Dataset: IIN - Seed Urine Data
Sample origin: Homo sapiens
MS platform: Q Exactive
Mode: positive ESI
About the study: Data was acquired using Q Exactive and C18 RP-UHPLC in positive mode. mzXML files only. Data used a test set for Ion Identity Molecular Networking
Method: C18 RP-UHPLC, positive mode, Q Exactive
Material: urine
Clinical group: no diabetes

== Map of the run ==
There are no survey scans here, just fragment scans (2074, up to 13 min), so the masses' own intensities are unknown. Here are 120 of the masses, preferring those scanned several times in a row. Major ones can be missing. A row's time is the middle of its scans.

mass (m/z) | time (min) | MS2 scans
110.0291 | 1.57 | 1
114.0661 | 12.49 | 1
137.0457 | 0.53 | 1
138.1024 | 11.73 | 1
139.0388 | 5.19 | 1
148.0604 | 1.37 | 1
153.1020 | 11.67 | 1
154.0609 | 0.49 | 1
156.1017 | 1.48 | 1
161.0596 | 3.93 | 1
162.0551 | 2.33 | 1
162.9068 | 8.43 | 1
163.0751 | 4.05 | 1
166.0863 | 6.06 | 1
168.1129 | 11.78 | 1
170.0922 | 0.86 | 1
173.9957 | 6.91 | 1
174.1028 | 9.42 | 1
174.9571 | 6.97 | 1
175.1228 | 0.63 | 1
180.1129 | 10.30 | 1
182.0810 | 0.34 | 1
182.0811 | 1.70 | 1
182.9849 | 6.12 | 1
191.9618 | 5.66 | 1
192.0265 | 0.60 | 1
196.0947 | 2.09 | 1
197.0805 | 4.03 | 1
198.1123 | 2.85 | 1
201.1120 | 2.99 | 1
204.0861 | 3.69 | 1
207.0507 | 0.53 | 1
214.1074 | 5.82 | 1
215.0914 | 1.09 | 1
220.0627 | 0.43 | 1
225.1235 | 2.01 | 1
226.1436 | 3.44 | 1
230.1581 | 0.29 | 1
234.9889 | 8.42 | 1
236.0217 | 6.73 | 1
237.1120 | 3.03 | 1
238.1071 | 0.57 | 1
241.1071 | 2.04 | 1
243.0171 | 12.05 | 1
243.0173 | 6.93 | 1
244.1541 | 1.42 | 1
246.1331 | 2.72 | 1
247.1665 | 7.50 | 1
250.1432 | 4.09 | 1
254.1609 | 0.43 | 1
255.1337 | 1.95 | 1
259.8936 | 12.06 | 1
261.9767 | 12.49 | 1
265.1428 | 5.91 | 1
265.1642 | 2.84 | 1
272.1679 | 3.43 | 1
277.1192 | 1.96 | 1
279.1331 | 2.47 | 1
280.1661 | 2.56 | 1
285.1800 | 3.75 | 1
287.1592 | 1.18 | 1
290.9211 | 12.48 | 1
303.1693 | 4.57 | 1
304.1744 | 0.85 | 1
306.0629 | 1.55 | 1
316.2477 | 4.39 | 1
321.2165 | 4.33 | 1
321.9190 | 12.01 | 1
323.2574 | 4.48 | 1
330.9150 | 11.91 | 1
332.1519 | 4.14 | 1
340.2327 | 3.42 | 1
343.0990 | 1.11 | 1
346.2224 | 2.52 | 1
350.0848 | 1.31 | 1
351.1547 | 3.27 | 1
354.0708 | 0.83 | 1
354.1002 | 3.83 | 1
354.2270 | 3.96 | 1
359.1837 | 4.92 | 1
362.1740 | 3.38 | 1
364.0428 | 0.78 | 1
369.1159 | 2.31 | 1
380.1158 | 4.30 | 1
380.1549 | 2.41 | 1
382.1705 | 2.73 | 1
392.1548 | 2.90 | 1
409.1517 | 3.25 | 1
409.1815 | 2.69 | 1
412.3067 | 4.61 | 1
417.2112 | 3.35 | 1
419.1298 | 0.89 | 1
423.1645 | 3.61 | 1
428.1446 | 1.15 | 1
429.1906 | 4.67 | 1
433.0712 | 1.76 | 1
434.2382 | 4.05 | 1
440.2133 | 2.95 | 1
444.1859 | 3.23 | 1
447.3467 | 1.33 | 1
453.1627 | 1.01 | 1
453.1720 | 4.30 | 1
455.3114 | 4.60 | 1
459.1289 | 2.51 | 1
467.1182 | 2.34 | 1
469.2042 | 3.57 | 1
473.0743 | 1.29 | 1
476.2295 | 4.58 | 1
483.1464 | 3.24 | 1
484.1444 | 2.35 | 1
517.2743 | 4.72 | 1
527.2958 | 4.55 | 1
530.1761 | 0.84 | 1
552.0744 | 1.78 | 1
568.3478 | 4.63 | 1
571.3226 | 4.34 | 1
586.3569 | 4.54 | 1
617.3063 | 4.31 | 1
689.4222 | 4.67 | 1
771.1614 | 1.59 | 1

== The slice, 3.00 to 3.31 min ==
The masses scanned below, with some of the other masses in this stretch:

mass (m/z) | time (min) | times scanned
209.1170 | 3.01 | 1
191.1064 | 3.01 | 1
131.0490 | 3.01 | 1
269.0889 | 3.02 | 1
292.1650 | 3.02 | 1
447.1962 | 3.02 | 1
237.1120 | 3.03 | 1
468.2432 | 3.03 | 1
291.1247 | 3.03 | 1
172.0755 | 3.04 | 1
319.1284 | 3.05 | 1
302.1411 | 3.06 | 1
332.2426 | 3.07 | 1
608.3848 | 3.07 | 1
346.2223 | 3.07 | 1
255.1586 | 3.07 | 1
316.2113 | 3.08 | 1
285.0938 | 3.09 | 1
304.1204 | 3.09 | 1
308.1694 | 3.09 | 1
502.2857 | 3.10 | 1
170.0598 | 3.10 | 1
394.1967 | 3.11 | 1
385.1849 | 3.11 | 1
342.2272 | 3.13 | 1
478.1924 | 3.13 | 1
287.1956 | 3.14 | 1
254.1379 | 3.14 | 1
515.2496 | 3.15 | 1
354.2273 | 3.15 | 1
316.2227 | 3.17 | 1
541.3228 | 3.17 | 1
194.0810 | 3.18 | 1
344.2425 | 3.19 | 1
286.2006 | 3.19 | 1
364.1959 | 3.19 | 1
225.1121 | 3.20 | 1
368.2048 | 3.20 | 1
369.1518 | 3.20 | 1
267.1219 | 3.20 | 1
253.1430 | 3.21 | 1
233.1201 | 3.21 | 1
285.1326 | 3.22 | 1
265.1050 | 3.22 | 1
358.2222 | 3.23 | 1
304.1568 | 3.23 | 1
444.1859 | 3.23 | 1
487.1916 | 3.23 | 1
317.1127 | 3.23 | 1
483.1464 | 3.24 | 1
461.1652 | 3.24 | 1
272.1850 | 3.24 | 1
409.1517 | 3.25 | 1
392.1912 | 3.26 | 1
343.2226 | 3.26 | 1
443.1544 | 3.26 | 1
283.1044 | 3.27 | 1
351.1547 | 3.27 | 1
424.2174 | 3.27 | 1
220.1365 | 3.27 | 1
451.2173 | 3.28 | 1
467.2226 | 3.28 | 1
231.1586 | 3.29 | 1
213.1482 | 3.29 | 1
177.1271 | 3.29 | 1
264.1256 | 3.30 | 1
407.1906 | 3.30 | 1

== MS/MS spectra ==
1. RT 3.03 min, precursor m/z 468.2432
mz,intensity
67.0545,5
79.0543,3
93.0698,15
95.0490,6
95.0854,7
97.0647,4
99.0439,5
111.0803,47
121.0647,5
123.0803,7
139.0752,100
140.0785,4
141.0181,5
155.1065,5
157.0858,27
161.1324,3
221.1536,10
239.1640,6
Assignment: Ion C20H38NO11+, likely [M+NH4]+ of C20H34O11; structure open. Estimated probability 0.99.
Assigned peaks:
67.0545 C5H7+
93.0698 C7H9+
95.0490 C6H7O+
95.0854 C7H11+
97.0647 C6H9O+
99.0439 C5H7O2+
111.0803 C7H11O+
121.0647 C8H9O+
123.0803 C8H11O+
139.0752 C8H11O2+
141.0181 C6H5O4+
155.1065 C9H15O2+
157.0858 C8H13O3+
221.1536 C14H21O2+
239.1640 C14H23O3+

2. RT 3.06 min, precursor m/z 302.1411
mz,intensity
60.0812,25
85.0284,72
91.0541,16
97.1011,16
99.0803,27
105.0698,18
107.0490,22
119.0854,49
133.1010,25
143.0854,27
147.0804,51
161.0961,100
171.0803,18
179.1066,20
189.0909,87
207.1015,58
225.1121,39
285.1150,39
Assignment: Ion formula C14H24NO4S+; adduct and structure open. Estimated probability 0.92.
Assigned peaks:
85.0284 C4H5O2+
91.0541 C7H7+
97.1011 C7H13+
99.0803 C6H11O+
105.0698 C8H9+
107.0490 C7H7O+
119.0854 C9H11+
133.1010 C10H13+
143.0854 C11H11+
147.0804 C10H11O+
161.0961 C11H13O+
171.0803 C12H11O+
179.1066 C11H15O2+
189.0909 C12H13O2+
207.1015 C12H15O3+
225.1121 C12H17O4+ (C2H7NS lost)
285.1150 C14H21O4S+ (NH3 lost)

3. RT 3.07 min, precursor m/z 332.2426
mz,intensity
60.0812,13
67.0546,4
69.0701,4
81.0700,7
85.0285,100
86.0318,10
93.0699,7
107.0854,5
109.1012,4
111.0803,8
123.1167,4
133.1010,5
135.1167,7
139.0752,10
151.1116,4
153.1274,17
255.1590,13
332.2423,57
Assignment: [M+H]+ of CAR 10:0;O, C17H33NO5 (rule-based lipid annotation).
Assigned peaks:
60.0812 C3H10N+
67.0546 C5H7+
69.0701 C5H9+
81.0700 C6H9+
85.0285 C4H5O2+
93.0699 C7H9+
107.0854 C8H11+
109.1012 C8H13+
111.0803 C7H11O+
123.1167 C9H15+
133.1010 C10H13+
135.1167 C10H15+
139.0752 C8H11O2+
151.1116 C10H15O+
153.1274 C10H17O+
255.1590 C14H23O4+
332.2423 C17H34NO5+ (precursor)

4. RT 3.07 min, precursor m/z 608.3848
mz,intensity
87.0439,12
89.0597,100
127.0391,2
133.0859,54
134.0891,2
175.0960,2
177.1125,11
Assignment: C26H54O14, [M+NH4]+: HO-PEG13-OH or an isomer (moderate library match). O(CCOCCO)CCOCCOCCOCCOCCOCCOCCOCCOCCOCCOCCO.
Assigned peaks:
87.0439 C4H7O2+
89.0597 C4H9O2+
133.0859 C6H13O3+
177.1125 C8H17O4+

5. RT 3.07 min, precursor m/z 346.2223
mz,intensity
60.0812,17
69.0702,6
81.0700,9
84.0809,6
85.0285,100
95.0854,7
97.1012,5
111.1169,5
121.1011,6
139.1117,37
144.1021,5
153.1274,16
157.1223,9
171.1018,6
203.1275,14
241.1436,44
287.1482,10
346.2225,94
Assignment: Level 3: CAR 10:1;O2 | C17H31NO6 | [M+H]+.
Assigned peaks:
60.0812 C3H10N+
69.0702 C5H9+
81.0700 C6H9+
84.0809 C5H10N+
85.0285 C4H5O2+
95.0854 C7H11+
97.1012 C7H13+
111.1169 C8H15+
121.1011 C9H13+
139.1117 C9H15O+
144.1021 C7H14NO2+
153.1274 C10H17O+
157.1223 C9H17O2+
171.1018 C9H15O3+
203.1275 C10H19O4+
241.1436 C13H21O4+
287.1482 C14H23O6+ (C3H9N lost)
346.2225 C17H32NO6+ (precursor)

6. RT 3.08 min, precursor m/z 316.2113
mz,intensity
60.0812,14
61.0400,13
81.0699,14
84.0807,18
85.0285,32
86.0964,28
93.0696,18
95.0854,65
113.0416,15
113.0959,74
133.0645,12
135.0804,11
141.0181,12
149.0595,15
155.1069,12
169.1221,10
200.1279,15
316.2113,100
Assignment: Lipid: CAR 9:1;O (C16H29NO5, [M+H]+).
Assigned peaks:
60.0812 C3H10N+
81.0699 C6H9+
84.0807 C5H10N+
85.0285 C4H5O2+
86.0964 C5H12N+
93.0696 C7H9+
95.0854 C7H11+
113.0959 C7H13O+
133.0645 C9H9O+
135.0804 C9H11O+
141.0181 C6H5O4+
149.0595 C9H9O2+
155.1069 C9H15O2+
169.1221 C10H17O2+
200.1279 C10H18NO3+
316.2113 C16H30NO5+ (precursor)

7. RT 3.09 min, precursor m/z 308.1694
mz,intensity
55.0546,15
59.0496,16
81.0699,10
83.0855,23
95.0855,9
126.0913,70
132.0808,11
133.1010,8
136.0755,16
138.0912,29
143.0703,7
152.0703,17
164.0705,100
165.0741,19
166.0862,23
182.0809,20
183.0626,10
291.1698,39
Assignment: Fragments with one fitting formula: 143.0703 C7H11O3+, 138.0912 C8H12NO+, 136.0755 C8H10NO+, 133.1010 C10H13+, 132.0808 C9H10N+, 126.0913 C7H12NO+, 95.0855 C7H11+, 83.0855 C6H11+, 81.0699 C6H9+, 59.0496 C3H7O+, 55.0546 C4H7+. Commonly read as 136.0755 (tyrosine immonium), though other structures fit.

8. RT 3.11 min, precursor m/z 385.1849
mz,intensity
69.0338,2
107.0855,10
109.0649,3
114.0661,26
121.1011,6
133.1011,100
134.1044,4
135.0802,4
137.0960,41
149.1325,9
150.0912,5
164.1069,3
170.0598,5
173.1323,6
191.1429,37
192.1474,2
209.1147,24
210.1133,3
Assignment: Ion C19H29O8+, likely [M+H]+ of C19H28O8; structure open. Estimated probability 0.92.
Structure candidates for C19H28O8 [M+H]+, most likely first:
CC1=CC(=O)CC(C)(C)C1C=CC(C)OC1OC(C(=O)O)C(O)C(O)C1O (in silico) 13%
other 87%
Assigned peaks:
107.0855 C8H11+
121.1011 C9H13+
133.1011 C10H13+
135.0802 C9H11O+
137.0960 C9H13O+
149.1325 C11H17+
173.1323 C13H17+
191.1429 C13H19O+

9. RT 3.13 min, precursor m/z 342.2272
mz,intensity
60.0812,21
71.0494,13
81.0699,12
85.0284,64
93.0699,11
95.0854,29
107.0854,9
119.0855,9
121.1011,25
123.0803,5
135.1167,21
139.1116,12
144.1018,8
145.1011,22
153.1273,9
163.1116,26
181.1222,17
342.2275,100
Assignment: Lipid: CAR 11:2;O (C18H31NO5, [M+H]+).
Assigned peaks:
60.0812 C3H10N+
71.0494 C4H7O+
81.0699 C6H9+
85.0284 C4H5O2+
93.0699 C7H9+
95.0854 C7H11+
107.0854 C8H11+
119.0855 C9H11+
121.1011 C9H13+
123.0803 C8H11O+
135.1167 C10H15+
139.1116 C9H15O+
144.1018 C7H14NO2+
145.1011 C11H13+
153.1273 C10H17O+
163.1116 C11H15O+
181.1222 C11H17O2+
342.2275 C18H32NO5+ (precursor)

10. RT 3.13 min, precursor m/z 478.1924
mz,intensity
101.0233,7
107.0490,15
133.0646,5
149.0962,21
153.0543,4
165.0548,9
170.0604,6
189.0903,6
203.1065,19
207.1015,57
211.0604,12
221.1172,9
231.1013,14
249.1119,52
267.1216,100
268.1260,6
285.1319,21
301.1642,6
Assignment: Ion C20H32NO12+, likely [M+NH4]+ of C20H28O12; structure open. Estimated probability 0.98.
Assigned peaks:
101.0233 C4H5O3+
107.0490 C7H7O+
133.0646 C9H9O+
149.0962 C10H13O+
153.0543 C8H9O3+
165.0548 C9H9O3+
170.0604 C11H8NO+
189.0903 C12H13O2+
203.1065 C13H15O2+
207.1015 C12H15O3+
211.0604 C10H11O5+
221.1172 C13H17O3+
231.1013 C14H15O3+
249.1119 C14H17O4+
267.1216 C14H19O5+
285.1319 C14H21O6+
301.1642 C15H25O6+

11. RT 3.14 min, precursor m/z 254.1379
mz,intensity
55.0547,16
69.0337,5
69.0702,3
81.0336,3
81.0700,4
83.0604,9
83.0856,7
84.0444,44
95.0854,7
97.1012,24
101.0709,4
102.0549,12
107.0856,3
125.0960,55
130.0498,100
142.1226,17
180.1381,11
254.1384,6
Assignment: Ion formula C13H20NO4+; adduct and structure open. Estimated probability 0.99.
Assigned peaks:
55.0547 C4H7+
69.0337 C4H5O+
81.0700 C6H9+
83.0856 C6H11+
84.0444 C4H6NO+
95.0854 C7H11+
97.1012 C7H13+
102.0549 C4H8NO2+
125.0960 C8H13O+
130.0498 C5H8NO3+
142.1226 C8H16NO+
180.1381 C11H18NO+ (C2H2O3 lost)
254.1384 C13H20NO4+ (precursor)

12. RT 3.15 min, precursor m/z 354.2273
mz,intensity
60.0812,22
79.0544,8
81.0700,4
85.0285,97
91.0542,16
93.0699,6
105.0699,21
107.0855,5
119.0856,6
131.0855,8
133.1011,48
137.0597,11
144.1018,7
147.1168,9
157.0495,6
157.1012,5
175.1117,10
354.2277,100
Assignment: CAR 12:3;O, C19H31NO5, [M+H]+; acylcarnitine by its class-specific fragments.
Assigned peaks:
60.0812 C3H10N+
79.0544 C6H7+
81.0700 C6H9+
85.0285 C4H5O2+
91.0542 C7H7+
93.0699 C7H9+
105.0699 C8H9+
107.0855 C8H11+
119.0856 C9H11+
131.0855 C10H11+
133.1011 C10H13+
137.0597 C8H9O2+
144.1018 C7H14NO2+
147.1168 C11H15+
157.0495 C7H9O4+
157.1012 C12H13+
175.1117 C12H15O+
354.2277 C19H32NO5+ (precursor)

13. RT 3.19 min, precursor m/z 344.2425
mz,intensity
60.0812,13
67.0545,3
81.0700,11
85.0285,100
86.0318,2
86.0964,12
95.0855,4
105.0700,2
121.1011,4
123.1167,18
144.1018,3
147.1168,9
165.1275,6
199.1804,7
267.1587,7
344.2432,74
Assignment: [M+H]+ of CAR 11:1;O, C18H33NO5 (rule-based lipid annotation). Only the carbons, unsaturation and extra oxygens of the chain are known.
Assigned peaks:
60.0812 C3H10N+
81.0700 C6H9+
85.0285 C4H5O2+
86.0964 C5H12N+
95.0855 C7H11+
123.1167 C9H15+
147.1168 C11H15+
165.1275 C11H17O+
267.1587 C15H23O4+
344.2432 C18H34NO5+ (precursor)

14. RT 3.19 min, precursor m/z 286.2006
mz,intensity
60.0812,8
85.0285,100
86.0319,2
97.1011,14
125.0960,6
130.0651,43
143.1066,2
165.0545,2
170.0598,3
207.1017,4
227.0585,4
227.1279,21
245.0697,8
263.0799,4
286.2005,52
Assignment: Level 3: CAR 8:1 | C15H27NO4 | [M+H]+.
Assigned peaks:
60.0812 C3H10N+
85.0285 C4H5O2+
97.1011 C7H13+
125.0960 C8H13O+
130.0651 C9H8N+
227.1279 C12H19O4+ (C3H9N lost)
286.2005 C15H28NO4+ (precursor)

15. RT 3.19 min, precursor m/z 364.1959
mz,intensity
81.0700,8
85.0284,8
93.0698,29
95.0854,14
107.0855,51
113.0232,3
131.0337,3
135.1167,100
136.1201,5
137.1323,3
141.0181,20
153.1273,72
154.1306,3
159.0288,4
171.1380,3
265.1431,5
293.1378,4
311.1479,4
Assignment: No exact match. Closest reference: 2-(hydroxymethyl)-6-(6-hydroxy-6-methyl-3-propan-2-ylcyclohex-3-en-1-yl)oxyoxane-3,4,5-triol, CC(C)C1=CCC(C)(O)C(OC2OC(CO)C(O)C(O)C2O)C1 ([M+NH4]+ 350.2173), shifted by +13.9793 (+O -H2). Likely C16H26O8, observed as [M+NH4]+. Most simply CH2 oxidized to a carbonyl, position undetermined. The scaffold is a hypothesis.
Assigned peaks:
81.0700 C6H9+
85.0284 C4H5O2+
93.0698 C7H9+
95.0854 C7H11+
107.0855 C8H11+
135.1167 C10H15+
141.0181 C6H5O4+
153.1273 C10H17O+
159.0288 C6H7O5+
171.1380 C10H19O2+

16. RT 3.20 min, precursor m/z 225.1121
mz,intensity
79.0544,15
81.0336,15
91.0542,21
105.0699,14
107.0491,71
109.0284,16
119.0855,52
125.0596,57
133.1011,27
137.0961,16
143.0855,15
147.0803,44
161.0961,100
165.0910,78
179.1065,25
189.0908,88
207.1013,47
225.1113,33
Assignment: Ion formula C12H17O4+; adduct and structure open. Estimated probability 1.00.
Assigned peaks:
79.0544 C6H7+
81.0336 C5H5O+
91.0542 C7H7+
105.0699 C8H9+
107.0491 C7H7O+
109.0284 C6H5O2+
119.0855 C9H11+
125.0596 C7H9O2+
133.1011 C10H13+ (C2H4O4 lost)
137.0961 C9H13O+ (C3H4O3 lost)
143.0855 C11H11+
147.0803 C10H11O+ (C2H6O3 lost)
161.0961 C11H13O+ (CH2O2 + H2O lost)
165.0910 C10H13O2+ (C2H4O2 lost)
179.1065 C11H15O2+ (CH2O2 lost)
189.0908 C12H13O2+ (2 H2O lost)
207.1013 C12H15O3+ (H2O lost)
225.1113 C12H17O4+ (precursor)

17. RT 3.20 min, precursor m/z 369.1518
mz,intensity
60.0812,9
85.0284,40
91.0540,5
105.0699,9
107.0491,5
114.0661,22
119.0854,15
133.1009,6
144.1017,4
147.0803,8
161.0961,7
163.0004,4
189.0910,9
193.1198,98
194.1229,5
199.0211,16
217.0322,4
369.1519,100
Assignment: Elutes with scan 15, and together they fit one molecule, C16H26O8, as [M+NH4]+ there and [M+Na]+ here. So this ion is probably C16H26NaO8+.
Assigned peaks:
85.0284 C4H5O2+
91.0540 C7H7+
105.0699 C8H9+
107.0491 C7H7O+
119.0854 C9H11+
133.1009 C10H13+
147.0803 C10H11O+
161.0961 C11H13O+
189.0910 C12H13O2+
193.1198 C10H18NaO2+
199.0211 C6H8NaO6+
369.1519 C16H26NaO8+ (precursor)

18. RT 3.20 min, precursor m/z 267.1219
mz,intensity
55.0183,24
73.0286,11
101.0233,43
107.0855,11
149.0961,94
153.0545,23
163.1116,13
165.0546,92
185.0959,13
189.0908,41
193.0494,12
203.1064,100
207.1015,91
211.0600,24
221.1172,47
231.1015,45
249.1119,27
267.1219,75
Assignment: Best ion formula, uncertain: C14H19O5+. Estimated probability 0.79.
Assigned peaks:
55.0183 C3H3O+
73.0286 C3H5O2+
101.0233 C4H5O3+
107.0855 C8H11+
149.0961 C10H13O+
153.0545 C8H9O3+
163.1116 C11H15O+
165.0546 C9H9O3+
185.0959 C13H13O+
189.0908 C12H13O2+ (C2H6O3 lost)
193.0494 C10H9O4+ (C4H10O lost)
203.1064 C13H15O2+ (CH2O2 + H2O lost)
207.1015 C12H15O3+ (C2H4O2 lost)
211.0600 C10H11O5+ (C4H8 lost)
221.1172 C13H17O3+ (CH2O2 lost)
231.1015 C14H15O3+ (2 H2O lost)
249.1119 C14H17O4+ (H2O lost)
267.1219 C14H19O5+ (precursor)

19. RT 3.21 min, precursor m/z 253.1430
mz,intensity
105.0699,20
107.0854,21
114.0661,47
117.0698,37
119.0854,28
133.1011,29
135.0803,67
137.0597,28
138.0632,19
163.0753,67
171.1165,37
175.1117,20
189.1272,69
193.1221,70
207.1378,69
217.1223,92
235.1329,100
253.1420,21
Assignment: Ion C14H21O4+, likely [M+H]+ of C14H20O4; structure open. Estimated probability 0.94.
Assigned peaks:
105.0699 C8H9+
107.0854 C8H11+
117.0698 C9H9+
119.0854 C9H11+
133.1011 C10H13+
135.0803 C9H11O+
137.0597 C8H9O2+
163.0753 C10H11O2+ (C4H10O2 lost)
171.1165 C13H15+
175.1117 C12H15O+ (C2H6O3 lost)
189.1272 C13H17O+ (CH2O2 + H2O lost)
193.1221 C12H17O2+ (C2H4O2 lost)
207.1378 C13H19O2+ (CH2O2 lost)
217.1223 C14H17O2+ (2 H2O lost)
235.1329 C14H19O3+ (H2O lost)
253.1420 C14H21O4+ (precursor)

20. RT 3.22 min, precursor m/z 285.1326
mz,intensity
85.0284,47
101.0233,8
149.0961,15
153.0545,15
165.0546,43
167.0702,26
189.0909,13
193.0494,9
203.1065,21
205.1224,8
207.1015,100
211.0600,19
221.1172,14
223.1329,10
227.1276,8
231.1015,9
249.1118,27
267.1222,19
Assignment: Ion C14H21O6+, likely [M+H]+ of C14H20O6; structure open. Estimated probability 0.99.
Structure candidates for C14H20O6 [M+H]+, most likely first:
Cc1c(CCCC(C)O)oc(CCC(=O)O)c1C(=O)O 21%
other 79%
Assigned peaks:
85.0284 C4H5O2+
101.0233 C4H5O3+
149.0961 C10H13O+
153.0545 C8H9O3+
165.0546 C9H9O3+
167.0702 C9H11O3+
189.0909 C12H13O2+
203.1065 C13H15O2+
205.1224 C13H17O2+ (CH4O4 lost)
207.1015 C12H15O3+ (C2H6O3 lost)
211.0600 C10H11O5+ (C4H10O lost)
221.1172 C13H17O3+ (CH2O2 + H2O lost)
223.1329 C13H19O3+ (CH2O3 lost)
227.1276 C12H19O4+ (C2H2O2 lost)
231.1015 C14H15O3+ (3 H2O lost)
249.1118 C14H17O4+ (2 H2O lost)
267.1222 C14H19O5+ (H2O lost)

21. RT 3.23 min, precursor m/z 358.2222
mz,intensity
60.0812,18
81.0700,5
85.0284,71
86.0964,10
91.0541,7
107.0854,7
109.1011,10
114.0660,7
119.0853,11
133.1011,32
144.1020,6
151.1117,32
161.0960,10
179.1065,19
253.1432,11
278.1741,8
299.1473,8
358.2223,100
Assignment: Fragments are those of a acylcarnitine. Mass fits CAR 11:2;O2, C18H31NO6, as [M+H]+.
Assigned peaks:
60.0812 C3H10N+
81.0700 C6H9+
85.0284 C4H5O2+
86.0964 C5H12N+
91.0541 C7H7+
107.0854 C8H11+
109.1011 C8H13+
119.0853 C9H11+
133.1011 C10H13+
144.1020 C7H14NO2+
151.1117 C10H15O+
161.0960 C11H13O+
179.1065 C11H15O2+
253.1432 C14H21O4+
278.1741 C16H24NO3+
299.1473 C15H23O6+ (C3H9N lost)
358.2223 C18H32NO6+ (precursor)

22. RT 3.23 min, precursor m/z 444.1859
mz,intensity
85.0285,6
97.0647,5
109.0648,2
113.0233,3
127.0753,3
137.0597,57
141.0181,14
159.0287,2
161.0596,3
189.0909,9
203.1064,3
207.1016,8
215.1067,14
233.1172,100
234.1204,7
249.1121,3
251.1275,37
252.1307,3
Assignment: Ion C20H30NO10+, likely [M+NH4]+ of C20H26O10; structure open. Estimated probability 0.97.
Structure candidates for C20H26O10 [M+NH4]+, most likely first:
delta-CEHC glucuronide, Cc1cc(OC2OC(C(=O)O)C(O)C(O)C2O)cc2c1OC(C)(CCC(=O)O)CC2 14%
other 86%
Assigned peaks:
85.0285 C4H5O2+
97.0647 C6H9O+
137.0597 C8H9O2+
141.0181 C6H5O4+
189.0909 C12H13O2+
207.1016 C12H15O3+
215.1067 C14H15O2+
233.1172 C14H17O3+
251.1275 C14H19O4+

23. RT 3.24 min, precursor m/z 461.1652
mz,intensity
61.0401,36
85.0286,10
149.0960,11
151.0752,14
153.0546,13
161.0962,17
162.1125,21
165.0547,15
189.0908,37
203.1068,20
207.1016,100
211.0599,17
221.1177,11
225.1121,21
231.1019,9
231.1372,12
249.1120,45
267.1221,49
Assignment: Ion C20H29O12+, likely [M+H]+ of C20H28O12; structure open. Estimated probability 0.92.
Assigned peaks:
85.0286 C4H5O2+
149.0960 C10H13O+
151.0752 C9H11O2+
153.0546 C8H9O3+
161.0962 C11H13O+
165.0547 C9H9O3+
189.0908 C12H13O2+
203.1068 C13H15O2+
207.1016 C12H15O3+
211.0599 C10H11O5+
221.1177 C13H17O3+
225.1121 C12H17O4+
231.1019 C14H15O3+
231.1372 C15H19O2+
249.1120 C14H17O4+
267.1221 C14H19O5+

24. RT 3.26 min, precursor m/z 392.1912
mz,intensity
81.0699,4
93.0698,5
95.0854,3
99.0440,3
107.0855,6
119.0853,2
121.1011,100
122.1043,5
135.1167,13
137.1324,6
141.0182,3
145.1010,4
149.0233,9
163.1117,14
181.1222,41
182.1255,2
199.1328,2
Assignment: Ion C17H30NO9+, likely [M+NH4]+ of C17H26O9; structure open. Estimated probability 0.96.
Assigned peaks:
93.0698 C7H9+
107.0855 C8H11+
121.1011 C9H13+
135.1167 C10H15+
137.1324 C10H17+
149.0233 C8H5O3+
163.1117 C11H15O+
181.1222 C11H17O2+

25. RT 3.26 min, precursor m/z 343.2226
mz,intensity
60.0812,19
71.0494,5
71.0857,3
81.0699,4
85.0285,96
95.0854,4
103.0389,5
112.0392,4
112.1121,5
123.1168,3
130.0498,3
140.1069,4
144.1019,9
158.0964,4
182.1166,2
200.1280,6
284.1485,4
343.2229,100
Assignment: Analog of CAR 8:1; mass difference +57.0215, +C2H3NO. Formula C17H30N2O5, [M+H]+. The formula is firmer than the structure.
Assigned peaks:
60.0812 C3H10N+
85.0285 C4H5O2+
112.0392 C5H6NO2+
130.0498 C5H8NO3+
144.1019 C7H14NO2+
182.1166 C10H16NO2+
200.1280 C10H18NO3+
284.1485 C14H22NO5+ (C3H9N lost)
343.2229 C17H31N2O5+ (precursor)

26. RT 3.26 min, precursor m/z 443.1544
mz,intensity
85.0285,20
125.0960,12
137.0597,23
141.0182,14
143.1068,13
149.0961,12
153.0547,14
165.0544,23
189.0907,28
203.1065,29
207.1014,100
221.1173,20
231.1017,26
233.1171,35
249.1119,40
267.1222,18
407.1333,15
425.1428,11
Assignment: Appears at about the same time as scan 23, and together they fit one molecule, C20H28O12, as [M+H]+ there and [M+H-H2O]+ here. So this ion is probably C20H27O11+.
Assigned peaks:
85.0285 C4H5O2+
125.0960 C8H13O+
137.0597 C8H9O2+
141.0182 C6H5O4+
143.1068 C8H15O2+
149.0961 C10H13O+
153.0547 C8H9O3+
165.0544 C9H9O3+
189.0907 C12H13O2+
203.1065 C13H15O2+
207.1014 C12H15O3+
221.1173 C13H17O3+
231.1017 C14H15O3+
233.1171 C14H17O3+
249.1119 C14H17O4+
267.1222 C14H19O5+
407.1333 C20H23O9+ (2 H2O lost)
425.1428 C20H25O10+ (H2O lost)

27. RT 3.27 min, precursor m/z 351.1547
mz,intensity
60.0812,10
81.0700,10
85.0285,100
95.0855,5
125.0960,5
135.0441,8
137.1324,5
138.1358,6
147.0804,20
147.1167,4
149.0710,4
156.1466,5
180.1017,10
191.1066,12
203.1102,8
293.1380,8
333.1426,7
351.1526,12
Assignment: Ion formula C17H23N2O6+; adduct and structure open. Estimated probability 0.92.
Assigned peaks:
60.0812 C3H10N+
81.0700 C6H9+
85.0285 C4H5O2+
95.0855 C7H11+
125.0960 C8H13O+
135.0441 C8H7O2+
137.1324 C10H17+
147.0804 C10H11O+
147.1167 C11H15+
149.0710 C8H9N2O+
180.1017 C10H14NO2+
191.1066 C12H15O2+
293.1380 C16H21O5+ (CH2N2O lost)
351.1526 C17H23N2O6+ (precursor)

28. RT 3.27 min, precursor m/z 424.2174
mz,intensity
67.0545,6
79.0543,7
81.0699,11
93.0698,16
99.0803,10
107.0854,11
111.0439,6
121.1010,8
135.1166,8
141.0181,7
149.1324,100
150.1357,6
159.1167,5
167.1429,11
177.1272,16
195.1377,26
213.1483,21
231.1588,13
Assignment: Ion C18H34NO10+, likely [M+NH4]+ of C18H30O10; structure open. Estimated probability 1.00.
Assigned peaks:
67.0545 C5H7+
79.0543 C6H7+
81.0699 C6H9+
93.0698 C7H9+
99.0803 C6H11O+
107.0854 C8H11+
111.0439 C6H7O2+
121.1010 C9H13+
135.1166 C10H15+
141.0181 C6H5O4+
149.1324 C11H17+
159.1167 C12H15+
167.1429 C11H19O+
177.1272 C12H17O+
195.1377 C12H19O2+
213.1483 C12H21O3+
231.1588 C12H23O4+

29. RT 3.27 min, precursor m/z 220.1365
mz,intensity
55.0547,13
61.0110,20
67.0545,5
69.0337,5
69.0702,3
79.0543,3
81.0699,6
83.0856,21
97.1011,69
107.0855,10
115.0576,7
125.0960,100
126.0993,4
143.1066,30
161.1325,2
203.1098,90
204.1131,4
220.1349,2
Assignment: Ion formula C10H22NO2S+; adduct and structure open. Estimated probability 0.96. Likely class: Lactones.
Assigned peaks:
55.0547 C4H7+
61.0110 C2H5S+
67.0545 C5H7+
69.0337 C4H5O+
81.0699 C6H9+
83.0856 C6H11+
97.1011 C7H13+
107.0855 C8H11+
115.0576 C6H11S+
125.0960 C8H13O+
143.1066 C8H15O2+ (C2H7NS lost)
203.1098 C10H19O2S+ (NH3 lost)
220.1349 C10H22NO2S+ (precursor)

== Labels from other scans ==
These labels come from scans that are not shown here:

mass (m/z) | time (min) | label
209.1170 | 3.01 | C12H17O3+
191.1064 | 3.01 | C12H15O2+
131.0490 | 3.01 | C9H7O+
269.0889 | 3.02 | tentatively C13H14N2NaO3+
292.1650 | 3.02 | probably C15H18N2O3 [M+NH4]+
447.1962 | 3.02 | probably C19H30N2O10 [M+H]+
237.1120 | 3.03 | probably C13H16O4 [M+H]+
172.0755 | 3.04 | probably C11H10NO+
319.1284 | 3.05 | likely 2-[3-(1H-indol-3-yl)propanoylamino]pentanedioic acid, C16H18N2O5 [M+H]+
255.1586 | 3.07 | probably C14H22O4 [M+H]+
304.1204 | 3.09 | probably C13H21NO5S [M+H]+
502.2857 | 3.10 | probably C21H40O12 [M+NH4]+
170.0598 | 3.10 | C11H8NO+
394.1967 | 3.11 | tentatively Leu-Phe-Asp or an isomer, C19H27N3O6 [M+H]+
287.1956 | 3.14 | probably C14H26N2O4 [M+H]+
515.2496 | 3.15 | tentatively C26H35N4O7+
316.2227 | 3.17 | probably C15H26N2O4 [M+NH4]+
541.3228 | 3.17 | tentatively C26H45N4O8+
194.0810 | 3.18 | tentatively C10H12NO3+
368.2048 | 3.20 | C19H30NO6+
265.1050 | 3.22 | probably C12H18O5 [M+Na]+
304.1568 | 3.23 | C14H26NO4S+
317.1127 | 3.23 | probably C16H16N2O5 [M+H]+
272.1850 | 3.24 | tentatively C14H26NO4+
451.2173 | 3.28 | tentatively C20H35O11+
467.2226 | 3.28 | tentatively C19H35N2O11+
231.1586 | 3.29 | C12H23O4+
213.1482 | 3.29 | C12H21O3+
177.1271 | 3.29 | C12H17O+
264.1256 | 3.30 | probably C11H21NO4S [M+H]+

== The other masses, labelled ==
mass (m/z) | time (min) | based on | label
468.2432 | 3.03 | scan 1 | probably C20H34O11 [M+NH4]+
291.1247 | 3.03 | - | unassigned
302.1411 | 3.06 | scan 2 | C14H24NO4S+
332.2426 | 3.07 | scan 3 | CAR 10:0;O, C17H33NO5 [M+H]+
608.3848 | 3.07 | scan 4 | tentatively HO-PEG13-OH or an isomer, C26H54O14 [M+NH4]+, usually a lab contaminant
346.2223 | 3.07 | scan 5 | CAR 10:1;O2, C17H31NO6 [M+H]+
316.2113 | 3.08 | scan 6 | CAR 9:1;O, C16H29NO5 [M+H]+
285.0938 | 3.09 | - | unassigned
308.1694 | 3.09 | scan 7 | unassigned
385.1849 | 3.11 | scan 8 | probably C19H28O8 [M+H]+
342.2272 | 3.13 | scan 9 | CAR 11:2;O, C18H31NO5 [M+H]+
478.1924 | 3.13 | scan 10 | probably C20H28O12 [M+NH4]+
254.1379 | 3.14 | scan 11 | C13H20NO4+
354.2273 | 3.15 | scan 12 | CAR 12:3;O, C19H31NO5 [M+H]+
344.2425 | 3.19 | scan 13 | CAR 11:1;O, C18H33NO5 [M+H]+
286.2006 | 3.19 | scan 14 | CAR 8:1, C15H27NO4 [M+H]+
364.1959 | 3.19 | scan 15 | probably C16H26O8 [M+NH4]+
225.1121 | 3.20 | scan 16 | C12H17O4+
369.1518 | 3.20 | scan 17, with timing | probably [M+Na]+ of the molecule that gives 364.1959 (C16H26O8)
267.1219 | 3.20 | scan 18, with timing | probably [M+H-H2O]+ of the molecule that gives 285.1326 (C14H20O6)
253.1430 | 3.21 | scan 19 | probably C14H20O4 [M+H]+
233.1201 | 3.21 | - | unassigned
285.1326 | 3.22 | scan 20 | probably C14H20O6 [M+H]+
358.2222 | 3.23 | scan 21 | CAR 11:2;O2, C18H31NO6 [M+H]+
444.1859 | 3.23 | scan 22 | probably C20H26O10 [M+NH4]+
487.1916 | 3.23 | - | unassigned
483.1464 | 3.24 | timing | probably [M+Na]+ of the molecule that gives 461.1652 (C20H28O12)
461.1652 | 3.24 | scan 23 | probably C20H28O12 [M+H]+
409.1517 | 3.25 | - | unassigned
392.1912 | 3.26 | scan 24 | probably C17H26O9 [M+NH4]+
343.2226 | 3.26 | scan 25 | probably C17H30N2O5 [M+H]+
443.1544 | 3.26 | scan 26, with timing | probably [M+H-H2O]+ of the molecule that gives 461.1652 (C20H28O12)
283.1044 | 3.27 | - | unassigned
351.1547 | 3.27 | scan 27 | C17H23N2O6+
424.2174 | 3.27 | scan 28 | probably C18H30O10 [M+NH4]+
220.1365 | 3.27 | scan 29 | C10H22NO2S+
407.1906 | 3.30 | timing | probably [M+H]+ of the molecule that gives 424.2174 (C18H30O10)

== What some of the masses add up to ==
- At 3.19 min, 2 masses probably come from one molecule, C16H26O8: 364.1959 [M+NH4]+ and 369.1518 [M+Na]+.
- At 3.22 min, 2 masses probably come from one molecule, C14H20O6: 285.1326 [M+H]+ and 267.1219 [M+H-H2O]+.
- At 3.24 min, 3 masses probably come from one molecule, C20H28O12: 461.1652 [M+H]+, 483.1464 [M+Na]+ and 443.1544 [M+H-H2O]+.
- At 3.27 min, 2 masses probably come from one molecule, C18H30O10: 424.2174 [M+NH4]+ and 407.1906 [M+H]+.